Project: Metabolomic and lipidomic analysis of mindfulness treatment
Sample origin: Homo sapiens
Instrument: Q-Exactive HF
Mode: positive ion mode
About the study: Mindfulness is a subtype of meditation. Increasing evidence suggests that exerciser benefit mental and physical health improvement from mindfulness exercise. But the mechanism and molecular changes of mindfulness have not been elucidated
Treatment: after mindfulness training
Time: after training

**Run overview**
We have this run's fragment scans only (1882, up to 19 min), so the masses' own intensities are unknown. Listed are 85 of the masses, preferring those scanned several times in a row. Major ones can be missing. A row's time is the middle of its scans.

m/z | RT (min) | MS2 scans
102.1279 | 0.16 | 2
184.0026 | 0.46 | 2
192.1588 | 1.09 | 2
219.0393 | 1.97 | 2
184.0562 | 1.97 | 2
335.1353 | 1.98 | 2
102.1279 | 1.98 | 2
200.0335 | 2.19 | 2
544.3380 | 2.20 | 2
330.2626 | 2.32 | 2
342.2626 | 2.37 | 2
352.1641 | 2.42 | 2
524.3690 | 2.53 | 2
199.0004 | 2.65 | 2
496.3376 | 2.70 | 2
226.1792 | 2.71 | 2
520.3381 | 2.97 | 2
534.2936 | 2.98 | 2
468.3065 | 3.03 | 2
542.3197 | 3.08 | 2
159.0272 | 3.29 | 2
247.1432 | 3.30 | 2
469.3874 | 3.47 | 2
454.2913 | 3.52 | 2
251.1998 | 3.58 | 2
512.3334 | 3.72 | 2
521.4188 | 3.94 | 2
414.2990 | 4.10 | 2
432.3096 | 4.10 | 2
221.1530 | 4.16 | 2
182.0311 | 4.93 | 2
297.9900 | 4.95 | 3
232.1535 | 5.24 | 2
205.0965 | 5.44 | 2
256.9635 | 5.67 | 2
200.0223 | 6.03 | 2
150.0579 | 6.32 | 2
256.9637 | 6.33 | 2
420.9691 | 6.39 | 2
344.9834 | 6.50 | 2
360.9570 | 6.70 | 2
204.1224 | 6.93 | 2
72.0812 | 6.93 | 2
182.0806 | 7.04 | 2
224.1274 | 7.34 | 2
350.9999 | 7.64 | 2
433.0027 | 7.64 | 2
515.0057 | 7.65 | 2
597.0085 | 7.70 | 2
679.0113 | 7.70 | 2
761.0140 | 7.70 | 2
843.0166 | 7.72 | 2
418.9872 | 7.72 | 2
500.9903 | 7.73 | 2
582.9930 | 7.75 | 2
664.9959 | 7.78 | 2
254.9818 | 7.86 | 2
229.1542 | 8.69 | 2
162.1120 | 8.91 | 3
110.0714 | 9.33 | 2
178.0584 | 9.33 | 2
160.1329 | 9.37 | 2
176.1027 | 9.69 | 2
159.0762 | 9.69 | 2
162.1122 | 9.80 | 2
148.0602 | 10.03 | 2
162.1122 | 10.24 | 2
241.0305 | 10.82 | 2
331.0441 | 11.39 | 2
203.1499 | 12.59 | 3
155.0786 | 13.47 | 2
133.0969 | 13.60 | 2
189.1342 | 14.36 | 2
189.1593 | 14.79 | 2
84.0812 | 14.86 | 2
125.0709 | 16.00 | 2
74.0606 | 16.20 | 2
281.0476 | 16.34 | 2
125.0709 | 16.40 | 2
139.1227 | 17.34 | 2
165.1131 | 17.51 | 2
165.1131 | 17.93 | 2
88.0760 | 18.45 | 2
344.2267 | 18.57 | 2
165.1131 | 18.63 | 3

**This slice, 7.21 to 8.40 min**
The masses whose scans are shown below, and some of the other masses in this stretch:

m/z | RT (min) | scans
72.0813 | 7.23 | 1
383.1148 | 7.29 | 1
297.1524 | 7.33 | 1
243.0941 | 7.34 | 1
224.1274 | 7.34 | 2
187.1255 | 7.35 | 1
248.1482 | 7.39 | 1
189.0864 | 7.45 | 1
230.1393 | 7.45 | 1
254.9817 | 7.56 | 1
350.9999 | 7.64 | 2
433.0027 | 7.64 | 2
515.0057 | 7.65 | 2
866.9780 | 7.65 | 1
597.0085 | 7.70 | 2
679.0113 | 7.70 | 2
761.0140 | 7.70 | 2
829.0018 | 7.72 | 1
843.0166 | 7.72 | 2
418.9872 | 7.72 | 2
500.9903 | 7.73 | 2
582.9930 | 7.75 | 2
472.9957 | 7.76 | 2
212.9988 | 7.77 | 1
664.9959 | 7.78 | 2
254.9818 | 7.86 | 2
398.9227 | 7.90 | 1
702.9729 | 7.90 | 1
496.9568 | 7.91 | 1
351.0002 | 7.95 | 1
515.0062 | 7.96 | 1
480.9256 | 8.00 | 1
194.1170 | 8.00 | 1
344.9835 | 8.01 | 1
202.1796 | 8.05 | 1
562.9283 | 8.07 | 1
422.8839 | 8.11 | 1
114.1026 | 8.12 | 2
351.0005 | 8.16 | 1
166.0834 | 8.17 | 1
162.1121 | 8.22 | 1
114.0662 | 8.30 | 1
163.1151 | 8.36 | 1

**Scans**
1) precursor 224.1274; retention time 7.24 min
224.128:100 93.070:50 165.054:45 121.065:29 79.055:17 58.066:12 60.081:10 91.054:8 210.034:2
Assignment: Composition C12H18NO3+; not identified further.
Annotated peaks: 224.128: C12H18NO3+ precursor; 165.054: C9H9O3+ (loss of C3H9N); 121.065: C8H9O+; 93.070: C7H9+; 91.054: C7H7+; 79.055: C6H7+; 60.081: C3H10N+; 58.066: C3H8N+

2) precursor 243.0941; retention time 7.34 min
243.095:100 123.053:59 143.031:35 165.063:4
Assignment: Likely 2-acetamido-2-deoxy-beta-d-glucosylamine, CC(=O)NC1C(N)OC(CO)C(O)C1O (C8H16N2O5, [M+Na]+). Likely class: Organooxygen compounds.
Annotated peaks: 243.095: C8H16N2NaO5+ precursor; 165.063: C6H10N2NaO2+ (loss of C2H6O3); 143.031: C4H8NaO4+; 123.053: C4H8N2NaO+
Candidates for C8H16N2O5 [M+Na]+, with the chance of each: 2-acetamido-2-deoxy-beta-d-glucosylamine, CC(=O)NC1C(N)OC(CO)C(O)C1O 0.77; CC(=O)NC1OC(CO)C(O)C(O)C1N 0.05; other 0.18

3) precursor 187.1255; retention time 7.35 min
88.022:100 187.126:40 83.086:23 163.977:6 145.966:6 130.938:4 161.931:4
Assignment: [M+H]+ of C9H18N2S; a weak lead is 3-cyclohexyl-1,1-dimethylthiourea, CN(C)C(=S)NC1CCCCC1 or something close to it.
Annotated peaks: 187.126: C9H19N2S+ precursor; 88.022: C3H6NS+ (loss of C6H13N); 83.086: C6H11+
Candidates for C9H18N2S [M+H]+, with the chance of each: 3-cyclohexyl-1,1-dimethylthiourea, CN(C)C(=S)NC1CCCCC1 0.43; other 0.57

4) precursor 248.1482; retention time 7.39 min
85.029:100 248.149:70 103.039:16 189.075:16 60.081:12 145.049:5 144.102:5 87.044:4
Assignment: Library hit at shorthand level: CAR 4:0;O | C11H21NO5 | [M+H]+. Only the carbons, unsaturation and extra oxygens of the chain are known. Class: acylcarnitine.
Annotated peaks: 248.149: C11H22NO5+ precursor; 189.075: C8H13O5+ (loss of C3H9N); 144.102: C7H14NO2+; 103.039: C4H7O3+; 85.029: C4H5O2+; 60.081: C3H10N+

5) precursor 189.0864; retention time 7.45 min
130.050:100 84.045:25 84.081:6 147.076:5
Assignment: Likely Aceglutamide, CC(=O)NC(CCC(N)=O)C(=O)O (C7H12N2O4, [M+H]+). Likely class: Carboxylic acids and derivatives.
Annotated peaks: 147.076: C5H11N2O3+ (loss of C2H2O); 130.050: C5H8NO3+ (loss of C2H5NO); 84.081: C5H10N+; 84.045: C4H6NO+
Candidates for C7H12N2O4 [M+H]+, with the chance of each: Aceglutamide, CC(=O)NC(CCC(N)=O)C(=O)O 0.77; other 0.23

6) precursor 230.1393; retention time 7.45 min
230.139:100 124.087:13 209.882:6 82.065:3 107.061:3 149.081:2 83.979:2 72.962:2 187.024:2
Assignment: By mass alone: 124.087 C6H10N3+, 107.061 C6H7N2+, 82.065 C5H8N+. No formula scored well. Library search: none.

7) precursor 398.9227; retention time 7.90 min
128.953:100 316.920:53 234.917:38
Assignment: Reads as inorganic or metal-containing ion.

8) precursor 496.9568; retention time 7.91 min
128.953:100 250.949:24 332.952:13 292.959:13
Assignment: Reads as inorganic or metal-containing ion.

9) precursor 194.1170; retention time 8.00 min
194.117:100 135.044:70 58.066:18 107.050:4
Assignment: [M]+ of C11H16NO2; best candidate, uncertain: (4-carboxyphenyl)methyl-trimethylazanium, C[N+](C)(C)Cc1ccc(C(=O)O)cc1.
Annotated peaks: 194.117: C11H16NO2+ precursor; 135.044: C8H7O2+ (loss of C3H9N); 107.050: C7H7O+ (loss of C4H9NO); 58.066: C3H8N+
Candidates for C11H16NO2 [M]+, with the chance of each: (4-carboxyphenyl)methyl-trimethylazanium, C[N+](C)(C)Cc1ccc(C(=O)O)cc1 0.58; (3-carboxyphenyl)methyl-trimethylazanium, C[N+](C)(C)Cc1cccc(C(=O)O)c1 0.06; other 0.36

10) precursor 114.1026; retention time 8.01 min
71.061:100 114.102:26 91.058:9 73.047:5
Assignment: Tentative composition C5H12N3+.
Annotated peaks: 114.102: C5H12N3+ precursor; 71.061: C3H7N2+ (loss of C2H5N)

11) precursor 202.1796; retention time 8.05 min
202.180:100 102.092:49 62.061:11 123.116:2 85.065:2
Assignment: [M+H]+ of C11H23NO2; a weak lead is 4-Hydroxy-1-(2-hydroxyethyl)-2,2,6,6-tetramethylpiperidine, CC1(C)CC(O)CC(C)(C)N1CCO or something close to it. Likely class: Piperidines.
Annotated peaks: 202.180: C11H24NO2+ precursor; 123.116: C9H15+; 102.092: C5H12NO+; 85.065: C5H9O+; 62.061: C2H8NO+
Candidates for C11H23NO2 [M+H]+, with the chance of each: 4-Hydroxy-1-(2-hydroxyethyl)-2,2,6,6-tetramethylpiperidine, CC1(C)CC(O)CC(C)(C)N1CCO 0.39; 1-(2-hydroxyethyl)-2,2,5,6-tetramethylpiperidin-4-ol, CC1C(O)CC(C)(C)N(CCO)C1C 0.04; 1-(2-hydroxyethyl)-2,2,5,5-tetramethylpiperidin-4-ol, CC1(C)CN(CCO)C(C)(C)CC1O 0.04; other 0.53

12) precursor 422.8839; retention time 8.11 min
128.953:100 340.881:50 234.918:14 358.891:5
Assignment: Reads as inorganic or metal-containing ion.

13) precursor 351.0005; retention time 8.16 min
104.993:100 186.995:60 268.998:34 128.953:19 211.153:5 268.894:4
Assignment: Likely salt cluster ion: C8H12O8Na5+.

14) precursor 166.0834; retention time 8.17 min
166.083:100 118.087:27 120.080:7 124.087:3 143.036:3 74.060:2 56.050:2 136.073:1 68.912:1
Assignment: By mass alone: 124.087 C6H10N3+, 118.087 C5H12NO2+, 74.060 C3H8NO+, 56.050 C3H6N+. No formula scored well. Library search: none.

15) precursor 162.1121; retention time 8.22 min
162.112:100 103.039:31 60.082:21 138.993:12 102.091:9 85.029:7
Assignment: Composition C7H16NO3+; not identified further.
Annotated peaks: 162.112: C7H16NO3+ precursor; 103.039: C4H7O3+ (loss of C3H9N); 102.091: C5H12NO+ (loss of C2H4O2); 85.029: C4H5O2+; 60.082: C3H10N+

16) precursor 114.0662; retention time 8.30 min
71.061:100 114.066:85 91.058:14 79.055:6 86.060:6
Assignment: Tentative composition C4H8N3O+. Another ion of the same compound would help confirm this.
Annotated peaks: 114.066: C4H8N3O+ precursor; 71.061: C3H7N2+ (loss of HNCO)

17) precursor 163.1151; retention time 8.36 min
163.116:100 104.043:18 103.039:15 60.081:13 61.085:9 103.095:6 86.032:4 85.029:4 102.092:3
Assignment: Composition C7H16NO3+; not identified further. The selected precursor is its M+1 isotope peak.

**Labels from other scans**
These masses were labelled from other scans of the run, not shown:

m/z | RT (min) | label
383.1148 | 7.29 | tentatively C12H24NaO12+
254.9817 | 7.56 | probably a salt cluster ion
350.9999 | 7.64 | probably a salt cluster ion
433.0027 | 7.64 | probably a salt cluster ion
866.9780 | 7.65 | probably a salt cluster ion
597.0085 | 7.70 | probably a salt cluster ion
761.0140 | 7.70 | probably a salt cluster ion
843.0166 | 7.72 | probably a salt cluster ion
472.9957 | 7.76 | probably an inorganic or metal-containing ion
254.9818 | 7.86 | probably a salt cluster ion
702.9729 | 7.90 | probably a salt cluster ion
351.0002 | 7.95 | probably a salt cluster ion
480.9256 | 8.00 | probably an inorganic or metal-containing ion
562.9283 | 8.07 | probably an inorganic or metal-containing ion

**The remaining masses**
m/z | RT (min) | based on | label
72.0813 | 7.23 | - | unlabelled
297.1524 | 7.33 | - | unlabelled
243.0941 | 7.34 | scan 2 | likely 2-acetamido-2-deoxy-beta-d-glucosylamine, C8H16N2O5 [M+Na]+
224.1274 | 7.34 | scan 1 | C12H18NO3+
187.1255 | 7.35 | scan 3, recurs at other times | tentatively 3-cyclohexyl-1,1-dimethylthiourea or an isomer, C9H18N2S [M+H]+ (perhaps background, or a peak's tail)
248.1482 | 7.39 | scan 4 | putatively CAR 4:0;O, C11H21NO5 [M+H]+
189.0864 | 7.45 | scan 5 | likely Aceglutamide, C7H12N2O4 [M+H]+
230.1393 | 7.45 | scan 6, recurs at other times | unlabelled (perhaps background, or a peak's tail)
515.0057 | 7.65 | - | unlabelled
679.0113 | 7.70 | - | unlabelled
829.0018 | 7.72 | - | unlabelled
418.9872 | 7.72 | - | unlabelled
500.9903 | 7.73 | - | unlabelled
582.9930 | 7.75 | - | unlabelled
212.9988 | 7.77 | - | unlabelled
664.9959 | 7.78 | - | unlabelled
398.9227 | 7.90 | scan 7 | probably an inorganic or metal-containing ion
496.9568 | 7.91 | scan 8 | probably an inorganic or metal-containing ion
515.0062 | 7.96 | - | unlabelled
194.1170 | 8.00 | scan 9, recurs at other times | tentatively (4-carboxyphenyl)methyl-trimethylazanium, C11H16NO2 [M]+, usually a lab contaminant (perhaps background, or a peak's tail)
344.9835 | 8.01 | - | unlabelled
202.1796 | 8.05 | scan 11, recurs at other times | tentatively 4-Hydroxy-1-(2-hydroxyethyl)-2,2,6,6-tetramethylpiperidine or an isomer, C11H23NO2 [M+H]+, usually a lab contaminant (perhaps background, or a peak's tail)
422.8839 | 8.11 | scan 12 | probably an inorganic or metal-containing ion
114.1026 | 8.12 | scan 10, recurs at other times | tentatively C5H12N3+ (perhaps background, or a peak's tail)
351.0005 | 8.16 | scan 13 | probably a salt cluster ion
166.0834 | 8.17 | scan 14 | unlabelled
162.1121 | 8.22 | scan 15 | C7H16NO3+
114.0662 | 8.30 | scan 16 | tentatively C4H8N3O+
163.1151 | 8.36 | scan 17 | perhaps an isotope peak of C7H16NO3+